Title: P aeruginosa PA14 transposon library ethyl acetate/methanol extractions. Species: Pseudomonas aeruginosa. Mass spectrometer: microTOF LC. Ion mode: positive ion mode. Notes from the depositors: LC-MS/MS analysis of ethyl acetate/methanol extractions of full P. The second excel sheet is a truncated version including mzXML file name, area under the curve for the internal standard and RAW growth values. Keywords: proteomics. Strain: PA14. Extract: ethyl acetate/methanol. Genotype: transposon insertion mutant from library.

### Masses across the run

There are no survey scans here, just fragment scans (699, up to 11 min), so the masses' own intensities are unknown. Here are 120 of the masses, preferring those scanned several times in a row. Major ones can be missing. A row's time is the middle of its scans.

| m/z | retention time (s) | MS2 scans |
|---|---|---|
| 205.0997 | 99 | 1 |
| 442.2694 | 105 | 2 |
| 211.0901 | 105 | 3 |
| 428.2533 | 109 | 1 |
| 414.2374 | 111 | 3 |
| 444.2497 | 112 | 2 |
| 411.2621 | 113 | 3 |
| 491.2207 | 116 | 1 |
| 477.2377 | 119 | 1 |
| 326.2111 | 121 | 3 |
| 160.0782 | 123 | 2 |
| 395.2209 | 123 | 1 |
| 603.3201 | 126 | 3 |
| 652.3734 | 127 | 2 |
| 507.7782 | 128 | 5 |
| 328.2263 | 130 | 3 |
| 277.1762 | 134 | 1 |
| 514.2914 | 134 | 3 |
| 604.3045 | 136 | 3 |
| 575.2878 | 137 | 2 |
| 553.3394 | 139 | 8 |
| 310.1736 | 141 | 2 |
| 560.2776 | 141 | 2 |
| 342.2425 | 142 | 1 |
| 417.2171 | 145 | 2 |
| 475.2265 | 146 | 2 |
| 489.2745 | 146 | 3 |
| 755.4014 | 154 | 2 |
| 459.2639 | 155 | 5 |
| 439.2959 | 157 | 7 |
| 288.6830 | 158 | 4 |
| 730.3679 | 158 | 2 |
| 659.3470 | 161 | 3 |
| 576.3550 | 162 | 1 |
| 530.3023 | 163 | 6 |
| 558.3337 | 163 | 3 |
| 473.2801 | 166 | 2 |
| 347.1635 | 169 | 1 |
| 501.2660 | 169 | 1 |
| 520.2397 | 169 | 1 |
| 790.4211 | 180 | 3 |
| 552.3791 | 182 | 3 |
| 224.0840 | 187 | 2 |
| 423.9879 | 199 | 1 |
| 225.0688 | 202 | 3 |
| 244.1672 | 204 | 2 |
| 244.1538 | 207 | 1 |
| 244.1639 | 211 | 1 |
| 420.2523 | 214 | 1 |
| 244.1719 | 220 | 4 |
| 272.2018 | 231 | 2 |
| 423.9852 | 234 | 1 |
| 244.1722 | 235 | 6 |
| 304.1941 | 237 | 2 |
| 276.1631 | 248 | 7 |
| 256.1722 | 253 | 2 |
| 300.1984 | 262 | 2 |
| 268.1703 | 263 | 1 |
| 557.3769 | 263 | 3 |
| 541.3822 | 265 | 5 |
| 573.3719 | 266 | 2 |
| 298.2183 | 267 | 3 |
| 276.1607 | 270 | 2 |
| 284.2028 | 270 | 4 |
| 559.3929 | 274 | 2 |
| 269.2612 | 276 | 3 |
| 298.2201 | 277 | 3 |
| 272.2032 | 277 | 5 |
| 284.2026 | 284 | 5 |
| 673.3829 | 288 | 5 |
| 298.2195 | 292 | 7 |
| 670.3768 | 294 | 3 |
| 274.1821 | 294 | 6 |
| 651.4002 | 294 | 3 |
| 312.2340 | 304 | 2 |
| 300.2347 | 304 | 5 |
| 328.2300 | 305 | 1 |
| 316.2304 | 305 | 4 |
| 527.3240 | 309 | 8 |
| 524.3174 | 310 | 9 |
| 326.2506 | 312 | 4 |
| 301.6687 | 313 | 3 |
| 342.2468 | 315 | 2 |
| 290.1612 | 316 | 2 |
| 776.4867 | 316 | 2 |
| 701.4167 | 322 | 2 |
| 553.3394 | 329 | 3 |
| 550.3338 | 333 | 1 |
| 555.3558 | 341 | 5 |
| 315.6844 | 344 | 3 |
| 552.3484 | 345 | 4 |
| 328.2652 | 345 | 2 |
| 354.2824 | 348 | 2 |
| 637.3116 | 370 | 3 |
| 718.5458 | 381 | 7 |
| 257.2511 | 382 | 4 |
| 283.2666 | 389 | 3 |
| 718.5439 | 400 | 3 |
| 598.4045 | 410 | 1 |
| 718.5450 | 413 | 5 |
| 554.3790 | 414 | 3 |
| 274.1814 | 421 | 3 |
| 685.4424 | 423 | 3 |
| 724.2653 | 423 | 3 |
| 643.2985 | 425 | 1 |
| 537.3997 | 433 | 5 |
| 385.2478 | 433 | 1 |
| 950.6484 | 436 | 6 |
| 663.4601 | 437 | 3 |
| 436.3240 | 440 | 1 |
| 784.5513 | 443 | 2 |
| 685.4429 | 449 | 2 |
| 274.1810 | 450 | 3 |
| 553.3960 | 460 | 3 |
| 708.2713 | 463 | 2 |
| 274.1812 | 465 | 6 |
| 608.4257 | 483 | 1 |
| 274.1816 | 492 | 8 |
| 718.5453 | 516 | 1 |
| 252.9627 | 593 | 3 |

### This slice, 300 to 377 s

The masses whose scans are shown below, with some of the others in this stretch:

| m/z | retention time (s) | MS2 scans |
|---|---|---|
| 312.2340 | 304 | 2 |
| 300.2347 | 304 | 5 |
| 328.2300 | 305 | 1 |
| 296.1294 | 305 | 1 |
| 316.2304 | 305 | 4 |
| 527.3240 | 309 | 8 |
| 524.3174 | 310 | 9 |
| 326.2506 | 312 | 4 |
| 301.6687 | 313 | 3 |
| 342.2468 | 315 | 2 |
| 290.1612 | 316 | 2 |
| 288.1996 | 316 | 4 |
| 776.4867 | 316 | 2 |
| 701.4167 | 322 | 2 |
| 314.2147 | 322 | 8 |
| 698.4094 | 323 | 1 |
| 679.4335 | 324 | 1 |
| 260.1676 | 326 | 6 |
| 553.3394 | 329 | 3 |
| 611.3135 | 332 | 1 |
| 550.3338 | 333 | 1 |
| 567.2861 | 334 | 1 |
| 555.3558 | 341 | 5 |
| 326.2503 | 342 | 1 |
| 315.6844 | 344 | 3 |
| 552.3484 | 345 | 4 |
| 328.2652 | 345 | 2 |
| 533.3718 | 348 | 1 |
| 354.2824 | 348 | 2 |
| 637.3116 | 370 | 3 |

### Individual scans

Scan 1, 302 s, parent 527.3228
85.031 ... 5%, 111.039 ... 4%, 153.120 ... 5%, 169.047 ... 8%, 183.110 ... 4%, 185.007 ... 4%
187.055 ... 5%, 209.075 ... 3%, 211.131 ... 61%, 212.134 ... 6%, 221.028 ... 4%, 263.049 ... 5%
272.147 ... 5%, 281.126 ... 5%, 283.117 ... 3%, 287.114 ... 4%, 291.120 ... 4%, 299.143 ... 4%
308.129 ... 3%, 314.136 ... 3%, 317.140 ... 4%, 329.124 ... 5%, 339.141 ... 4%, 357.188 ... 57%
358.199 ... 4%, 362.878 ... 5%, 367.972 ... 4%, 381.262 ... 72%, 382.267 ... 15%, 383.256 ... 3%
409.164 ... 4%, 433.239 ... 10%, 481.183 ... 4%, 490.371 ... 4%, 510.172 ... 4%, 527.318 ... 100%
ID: Likely Rha-C10-C10, CCCCCCCC(CC(=O)O)OC(=O)CC(CCCCCCC)OC1OC(C)C(O)C(O)C1O or a close isomer (C26H48O9, [M+Na]+).

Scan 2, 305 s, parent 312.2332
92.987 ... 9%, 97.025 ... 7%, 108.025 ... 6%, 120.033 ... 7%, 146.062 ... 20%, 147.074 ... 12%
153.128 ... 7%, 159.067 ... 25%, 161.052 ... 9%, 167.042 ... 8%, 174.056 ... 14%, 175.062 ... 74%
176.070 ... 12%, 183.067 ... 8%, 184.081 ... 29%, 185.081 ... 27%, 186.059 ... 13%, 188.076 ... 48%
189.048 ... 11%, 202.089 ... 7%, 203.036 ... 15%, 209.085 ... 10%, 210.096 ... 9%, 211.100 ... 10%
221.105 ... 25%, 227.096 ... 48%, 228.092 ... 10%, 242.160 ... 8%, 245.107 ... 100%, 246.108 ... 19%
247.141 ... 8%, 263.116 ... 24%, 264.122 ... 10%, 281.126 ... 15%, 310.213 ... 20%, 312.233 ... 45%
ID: Best ion formula, uncertain: C21H30NO+. A better scan would help confirm this. Much of the strong signal is not assigned to this ion.

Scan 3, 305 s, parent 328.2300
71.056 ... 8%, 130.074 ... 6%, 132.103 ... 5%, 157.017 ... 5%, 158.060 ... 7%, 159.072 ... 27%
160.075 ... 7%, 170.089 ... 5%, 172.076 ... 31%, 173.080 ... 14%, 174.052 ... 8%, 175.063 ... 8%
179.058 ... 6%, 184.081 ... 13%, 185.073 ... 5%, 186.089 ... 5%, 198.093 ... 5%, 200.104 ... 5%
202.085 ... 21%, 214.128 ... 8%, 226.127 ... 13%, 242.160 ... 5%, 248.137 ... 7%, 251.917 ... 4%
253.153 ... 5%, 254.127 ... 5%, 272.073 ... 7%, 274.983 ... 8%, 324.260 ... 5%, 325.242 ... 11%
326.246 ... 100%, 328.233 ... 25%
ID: Best ion formula, uncertain: C21H30NO2+. A better scan would help confirm this. Much of the strong signal is not assigned to this ion.

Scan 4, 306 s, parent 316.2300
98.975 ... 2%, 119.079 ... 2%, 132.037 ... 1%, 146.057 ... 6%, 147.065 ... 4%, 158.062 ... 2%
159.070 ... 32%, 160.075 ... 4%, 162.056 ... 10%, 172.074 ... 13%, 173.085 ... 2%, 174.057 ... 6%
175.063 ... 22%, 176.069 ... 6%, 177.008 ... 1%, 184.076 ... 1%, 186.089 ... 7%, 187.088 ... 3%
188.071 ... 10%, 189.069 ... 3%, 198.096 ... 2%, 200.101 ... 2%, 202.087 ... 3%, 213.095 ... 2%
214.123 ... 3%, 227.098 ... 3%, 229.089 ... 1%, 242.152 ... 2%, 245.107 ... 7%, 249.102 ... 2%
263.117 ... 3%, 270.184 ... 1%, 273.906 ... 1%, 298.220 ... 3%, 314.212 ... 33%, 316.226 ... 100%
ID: C20H30NO2+; most likely C20H29NO2 as [M+H]+. No structure assigned. Class: Quinolines and derivatives.
Candidates for C20H29NO2 [M+H]+, with the chance of each: 1-hydroxy-2-undecylquinolin-4-one, CCCCCCCCCCCc1cc(=O)c2ccccc2n1O: 46%; 3-hydroxy-2-undecyl-1H-quinolin-4-one, CCCCCCCCCCCc1[nH]c2ccccc2c(=O)c1O: 6%; 2-decyl-1-hydroxy-3-methylquinolin-4-one, CCCCCCCCCCc1c(C)c(=O)c2ccccc2n1O: 4%; not listed: 44%

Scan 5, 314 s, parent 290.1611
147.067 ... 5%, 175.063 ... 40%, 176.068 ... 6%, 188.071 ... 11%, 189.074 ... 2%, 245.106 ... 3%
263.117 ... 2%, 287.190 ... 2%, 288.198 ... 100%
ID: Best ion formula, uncertain: C14H20N5O2+. Much of the strong signal is not assigned to this ion.

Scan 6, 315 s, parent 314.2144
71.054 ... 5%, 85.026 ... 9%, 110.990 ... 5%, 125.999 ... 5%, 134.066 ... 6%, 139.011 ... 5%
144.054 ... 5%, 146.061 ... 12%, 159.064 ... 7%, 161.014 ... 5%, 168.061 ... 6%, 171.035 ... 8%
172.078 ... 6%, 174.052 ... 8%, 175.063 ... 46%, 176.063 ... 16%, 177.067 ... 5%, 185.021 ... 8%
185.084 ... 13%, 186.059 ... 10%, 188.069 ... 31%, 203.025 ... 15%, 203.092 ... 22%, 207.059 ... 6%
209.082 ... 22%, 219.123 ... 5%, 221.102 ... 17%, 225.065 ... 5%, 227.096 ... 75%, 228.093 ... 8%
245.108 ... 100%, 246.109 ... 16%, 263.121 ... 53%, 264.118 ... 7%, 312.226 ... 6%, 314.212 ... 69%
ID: Best ion formula, uncertain: C20H28NO2+. Much of the strong signal is not assigned to this ion.

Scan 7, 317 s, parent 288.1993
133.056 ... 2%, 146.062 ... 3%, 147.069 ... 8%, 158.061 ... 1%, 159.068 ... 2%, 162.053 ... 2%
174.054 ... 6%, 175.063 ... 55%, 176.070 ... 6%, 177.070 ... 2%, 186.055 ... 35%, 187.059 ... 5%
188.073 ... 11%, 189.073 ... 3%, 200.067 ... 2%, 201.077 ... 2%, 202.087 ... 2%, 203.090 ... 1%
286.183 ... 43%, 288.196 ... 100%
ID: Probably not a sample metabolite as such: calcium adduct ion, CaC17H30N+.

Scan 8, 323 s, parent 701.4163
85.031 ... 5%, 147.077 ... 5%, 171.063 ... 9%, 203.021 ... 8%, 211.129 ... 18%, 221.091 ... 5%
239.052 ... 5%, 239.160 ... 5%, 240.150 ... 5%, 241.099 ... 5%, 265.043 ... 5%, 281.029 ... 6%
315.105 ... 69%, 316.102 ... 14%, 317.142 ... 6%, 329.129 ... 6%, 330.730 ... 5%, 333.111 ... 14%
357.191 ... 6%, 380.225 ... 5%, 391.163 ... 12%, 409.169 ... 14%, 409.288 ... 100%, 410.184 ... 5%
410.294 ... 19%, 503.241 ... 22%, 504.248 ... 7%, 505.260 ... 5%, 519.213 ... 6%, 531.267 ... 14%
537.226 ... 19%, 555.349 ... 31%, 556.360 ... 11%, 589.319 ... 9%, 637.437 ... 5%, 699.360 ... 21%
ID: C34H62NaO13+; most likely C34H62O13 as [M+Na]+. No structure assigned. A better scan would help confirm this.
Candidates for C34H62O13 [M+Na]+, with the chance of each: CCCCCCCCCC(CC(=O)O)OC(=O)CC(CCCCCCC)OC1OC(C)C(O)C(O)C1OC1OC(C)C(O)C(O)C1O: 28%; not listed: 72%

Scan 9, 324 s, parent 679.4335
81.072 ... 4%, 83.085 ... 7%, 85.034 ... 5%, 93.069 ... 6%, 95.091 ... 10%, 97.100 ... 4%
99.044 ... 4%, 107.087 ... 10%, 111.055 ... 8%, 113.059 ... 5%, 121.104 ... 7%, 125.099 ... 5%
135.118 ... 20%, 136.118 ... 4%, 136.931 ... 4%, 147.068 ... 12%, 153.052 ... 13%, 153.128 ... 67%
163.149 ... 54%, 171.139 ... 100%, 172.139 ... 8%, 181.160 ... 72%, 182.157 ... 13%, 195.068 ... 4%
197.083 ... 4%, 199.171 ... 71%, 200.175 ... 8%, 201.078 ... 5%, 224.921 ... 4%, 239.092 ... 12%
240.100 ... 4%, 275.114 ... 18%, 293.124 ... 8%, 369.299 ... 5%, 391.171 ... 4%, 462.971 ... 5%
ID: Appears at about the same time as scan 8, and the two masses fit one molecule, C34H62O13, as [M+Na]+ there and [M+H]+ here. Tentatively CCCCCCCCCC(CC(=O)OC(CCCCCCC)CC(=O)O)OC1OC(C)C(O)C(O)C1OC1OC(C)C(O)C(O)C1O or a related isomer (C34H62O13, [M+H]+). Class: Fatty Acyls.
Candidates for C34H62O13 [M+H]+, with the chance of each: CCCCCCCCCC(CC(=O)OC(CCCCCCC)CC(=O)O)OC1OC(C)C(O)C(O)C1OC1OC(C)C(O)C(O)C1O: 17%; CCCCCCCCCC(CC(=O)O)OC(=O)CC(CCCCCCC)OC1OC(C)C(O)C(O)C1OC1OC(C)C(O)C(O)C1O: 14%; not listed: 69%

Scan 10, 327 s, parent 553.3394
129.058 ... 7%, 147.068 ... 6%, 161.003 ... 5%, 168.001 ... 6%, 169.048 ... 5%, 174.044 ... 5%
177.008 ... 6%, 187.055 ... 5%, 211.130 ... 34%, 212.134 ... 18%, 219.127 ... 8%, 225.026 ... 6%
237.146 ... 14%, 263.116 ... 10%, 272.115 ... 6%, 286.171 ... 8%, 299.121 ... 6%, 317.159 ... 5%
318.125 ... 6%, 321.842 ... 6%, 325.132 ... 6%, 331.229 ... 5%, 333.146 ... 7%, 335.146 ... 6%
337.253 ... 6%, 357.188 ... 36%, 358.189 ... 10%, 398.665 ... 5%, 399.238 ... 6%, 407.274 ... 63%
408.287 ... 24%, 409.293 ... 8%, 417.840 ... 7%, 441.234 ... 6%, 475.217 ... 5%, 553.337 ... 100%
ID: C28H50NaO9+; most likely C28H50O9 as [M+Na]+. No structure assigned. A better scan would help confirm this.
Candidates for C28H50O9 [M+Na]+, with the chance of each: CCCCCCC=CCC(CC(=O)OC(CCCCCCC)CC(=O)O)OC1OC(C)C(O)C(O)C1O: 9%; CCCCCCCC=CC(CC(=O)O)OC(=O)CC(CCCCCCC)OC1OC(C)C(O)C(O)C1O (in silico): 9%; not listed: 82%

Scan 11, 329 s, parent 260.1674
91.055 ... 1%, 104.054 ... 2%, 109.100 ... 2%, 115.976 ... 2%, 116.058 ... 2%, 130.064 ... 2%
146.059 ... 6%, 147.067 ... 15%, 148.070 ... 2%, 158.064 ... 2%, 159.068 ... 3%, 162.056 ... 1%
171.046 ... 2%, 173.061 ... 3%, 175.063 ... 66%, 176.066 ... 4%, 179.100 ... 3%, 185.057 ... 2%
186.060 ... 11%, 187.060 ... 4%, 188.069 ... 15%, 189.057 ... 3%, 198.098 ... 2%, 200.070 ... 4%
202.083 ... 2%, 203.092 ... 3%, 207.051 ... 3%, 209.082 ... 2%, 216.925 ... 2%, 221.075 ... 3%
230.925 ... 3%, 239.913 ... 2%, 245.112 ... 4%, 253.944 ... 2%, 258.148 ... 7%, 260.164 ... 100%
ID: Tentatively 2-heptyl-3-hydroxy-4(1H)-Quinolone, CCCCCCCc1nc2ccccc2c(O)c1O (C16H21NO2, [M+H]+).
Candidates for C16H21NO2 [M+H]+, with the chance of each: 2-heptyl-3-hydroxy-4(1H)-Quinolone, CCCCCCCc1nc2ccccc2c(O)c1O: 51%; not listed: 49%

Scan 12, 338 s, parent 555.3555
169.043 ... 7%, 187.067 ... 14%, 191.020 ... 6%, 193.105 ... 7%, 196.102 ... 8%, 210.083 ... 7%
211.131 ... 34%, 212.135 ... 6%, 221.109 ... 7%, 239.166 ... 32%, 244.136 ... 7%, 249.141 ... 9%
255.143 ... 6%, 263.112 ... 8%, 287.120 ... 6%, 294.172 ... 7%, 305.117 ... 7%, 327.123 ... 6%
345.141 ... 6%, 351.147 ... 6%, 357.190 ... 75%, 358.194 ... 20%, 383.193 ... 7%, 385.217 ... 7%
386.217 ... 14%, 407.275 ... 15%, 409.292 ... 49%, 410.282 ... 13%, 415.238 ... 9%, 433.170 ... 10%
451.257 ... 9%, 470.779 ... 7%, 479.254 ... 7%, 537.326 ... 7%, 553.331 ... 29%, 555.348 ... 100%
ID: Tentatively CCCCCCCCCC(CC(=O)O)OC(=O)CC(CCCCCCC)OC1OC(C)C(O)C(O)C1O or a related isomer (C28H52O9, [M+Na]+). A better scan would help confirm this.
Candidates for C28H52O9 [M+Na]+, with the chance of each: CCCCCCCCCC(CC(=O)O)OC(=O)CC(CCCCCCC)OC1OC(C)C(O)C(O)C1O: 34%; CCCCCCCCCC(CC(=O)OC(CCCCCCC)CC(=O)O)OC1OC(C)C(O)C(O)C1O: 11%; not listed: 55%

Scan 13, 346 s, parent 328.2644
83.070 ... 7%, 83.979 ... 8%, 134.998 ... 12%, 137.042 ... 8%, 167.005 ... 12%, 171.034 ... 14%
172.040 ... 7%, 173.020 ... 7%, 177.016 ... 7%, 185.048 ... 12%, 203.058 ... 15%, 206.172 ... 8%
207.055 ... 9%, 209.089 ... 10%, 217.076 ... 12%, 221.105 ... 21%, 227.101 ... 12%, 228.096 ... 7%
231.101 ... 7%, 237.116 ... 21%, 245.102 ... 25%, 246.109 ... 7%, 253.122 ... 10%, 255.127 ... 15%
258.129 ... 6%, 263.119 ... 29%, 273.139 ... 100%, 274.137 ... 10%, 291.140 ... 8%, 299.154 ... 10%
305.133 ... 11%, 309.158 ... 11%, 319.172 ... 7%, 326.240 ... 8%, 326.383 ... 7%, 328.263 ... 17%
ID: The ion is C22H34NO+. A better scan would help confirm this. Much of the strong signal is not assigned to this ion.

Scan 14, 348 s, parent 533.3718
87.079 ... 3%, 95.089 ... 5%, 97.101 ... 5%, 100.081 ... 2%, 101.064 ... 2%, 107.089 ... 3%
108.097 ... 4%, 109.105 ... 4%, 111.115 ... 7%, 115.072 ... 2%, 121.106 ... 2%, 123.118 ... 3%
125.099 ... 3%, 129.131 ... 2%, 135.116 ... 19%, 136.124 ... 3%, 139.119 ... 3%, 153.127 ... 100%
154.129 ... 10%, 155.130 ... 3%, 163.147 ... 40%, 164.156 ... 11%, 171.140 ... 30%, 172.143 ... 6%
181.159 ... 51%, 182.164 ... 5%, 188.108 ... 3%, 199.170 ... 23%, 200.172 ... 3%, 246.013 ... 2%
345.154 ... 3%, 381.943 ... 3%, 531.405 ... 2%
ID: Tentatively CCCCCCCCCC(CC(=O)OC(CCCCCCC)CC(=O)O)OC1OC(C)C(O)C(O)C1O or a related isomer (C28H52O9, [M+H]+).
Candidates for C28H52O9 [M+H]+, with the chance of each: CCCCCCCCCC(CC(=O)OC(CCCCCCC)CC(=O)O)OC1OC(C)C(O)C(O)C1O: 26%; CCCCCCCCCC(CC(=O)O)OC(=O)CC(CCCCCCC)OC1OC(C)C(O)C(O)C1O: 18%; not listed: 56%

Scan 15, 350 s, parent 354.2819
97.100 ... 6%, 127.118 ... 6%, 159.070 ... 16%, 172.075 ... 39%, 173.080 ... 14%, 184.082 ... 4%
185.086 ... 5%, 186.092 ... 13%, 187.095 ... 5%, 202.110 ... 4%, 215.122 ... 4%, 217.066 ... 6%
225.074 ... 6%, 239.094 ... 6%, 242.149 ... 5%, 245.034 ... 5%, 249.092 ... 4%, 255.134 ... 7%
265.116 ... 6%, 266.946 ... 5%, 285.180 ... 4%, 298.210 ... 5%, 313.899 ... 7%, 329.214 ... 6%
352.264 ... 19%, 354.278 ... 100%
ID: Best ion formula, uncertain: C24H36NO+. A better scan would help confirm this.

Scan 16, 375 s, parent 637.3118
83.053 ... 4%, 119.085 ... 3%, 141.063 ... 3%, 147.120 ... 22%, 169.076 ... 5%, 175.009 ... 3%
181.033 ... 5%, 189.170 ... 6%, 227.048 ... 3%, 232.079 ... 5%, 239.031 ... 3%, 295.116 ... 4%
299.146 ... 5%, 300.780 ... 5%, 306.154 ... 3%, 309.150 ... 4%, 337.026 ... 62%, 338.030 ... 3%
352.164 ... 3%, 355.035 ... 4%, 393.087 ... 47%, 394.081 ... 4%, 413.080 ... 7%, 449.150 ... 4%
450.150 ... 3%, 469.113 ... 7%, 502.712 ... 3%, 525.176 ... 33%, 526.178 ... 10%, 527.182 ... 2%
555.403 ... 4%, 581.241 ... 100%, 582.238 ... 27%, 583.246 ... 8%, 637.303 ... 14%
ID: Best ion formula, uncertain: C33H51O8P2+.
Candidates for C33H50O8P2 [M+H]+, with the chance of each: CC(C)(C)c1ccc(OP2(=O)OCC3(CO2)COP(=O)(Oc2ccc(C(C)(C)C)cc2C(C)(C)C)OC3)c(C(C)(C)C)c1: 47%; not listed: 53%

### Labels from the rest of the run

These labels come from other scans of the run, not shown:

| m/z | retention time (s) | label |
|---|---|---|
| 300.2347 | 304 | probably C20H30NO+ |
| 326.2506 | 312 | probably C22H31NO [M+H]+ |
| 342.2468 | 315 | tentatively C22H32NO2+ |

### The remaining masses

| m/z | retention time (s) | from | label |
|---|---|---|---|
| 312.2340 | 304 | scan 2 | tentatively C21H30NO+ (the spectrum may be mixed) |
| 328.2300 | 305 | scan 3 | tentatively C21H30NO2+ (the spectrum may be mixed) |
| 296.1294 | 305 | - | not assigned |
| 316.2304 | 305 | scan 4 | probably C20H29NO2 [M+H]+ |
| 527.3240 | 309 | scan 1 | likely Rha-C10-C10 or an isomer, C26H48O9 [M+Na]+ |
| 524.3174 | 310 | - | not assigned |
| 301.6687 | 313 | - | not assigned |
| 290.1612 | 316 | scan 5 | tentatively C14H20N5O2+ (the spectrum may be mixed) |
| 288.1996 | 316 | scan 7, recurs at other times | probably a calcium adduct ion (perhaps background, or a peak's tail) |
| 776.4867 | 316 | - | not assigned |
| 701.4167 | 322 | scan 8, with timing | probably [M+Na]+ of the molecule that gives 679.4335 (C34H62O13) |
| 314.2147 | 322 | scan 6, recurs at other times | tentatively C20H28NO2+ (the spectrum may be mixed) (perhaps background, or a peak's tail) |
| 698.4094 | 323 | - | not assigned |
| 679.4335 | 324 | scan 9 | tentatively CCCCCCCCCC(CC(=O)OC(CCCCCCC)CC(=O)O)OC1OC(C)C(O)C(O)C1OC1OC(C)C(O)C(O)C1O or an isomer, C34H62O13 [M+H]+ |
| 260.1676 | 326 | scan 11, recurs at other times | tentatively 2-heptyl-3-hydroxy-4(1H)-Quinolone, C16H21NO2 [M+H]+ (perhaps background, or a peak's tail) |
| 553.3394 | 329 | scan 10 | probably C28H50O9 [M+Na]+ |
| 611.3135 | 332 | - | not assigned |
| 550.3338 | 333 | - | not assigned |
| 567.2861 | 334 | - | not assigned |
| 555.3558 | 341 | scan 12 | tentatively CCCCCCCCCC(CC(=O)O)OC(=O)CC(CCCCCCC)OC1OC(C)C(O)C(O)C1O or an isomer, C28H52O9 [M+Na]+ |
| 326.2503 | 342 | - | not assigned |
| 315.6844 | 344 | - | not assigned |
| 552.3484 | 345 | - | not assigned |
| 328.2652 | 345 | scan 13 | probably C22H34NO+ (the spectrum may be mixed) |
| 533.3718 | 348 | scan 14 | tentatively CCCCCCCCCC(CC(=O)OC(CCCCCCC)CC(=O)O)OC1OC(C)C(O)C(O)C1O or an isomer, C28H52O9 [M+H]+ |
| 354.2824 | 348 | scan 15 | tentatively C24H36NO+ |
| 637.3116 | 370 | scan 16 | tentatively C33H51O8P2+ |

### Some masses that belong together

- At 324 s, 2 masses probably come from one molecule, tentatively CCCCCCCCCC(CC(=O)OC(CCCCCCC)CC(=O)O)OC1OC(C)C(O)C(O)C1OC1OC(C)C(O)C(O)C1O or an isomer (C34H62O13): 679.4335 [M+H]+ and 701.4167 [M+Na]+.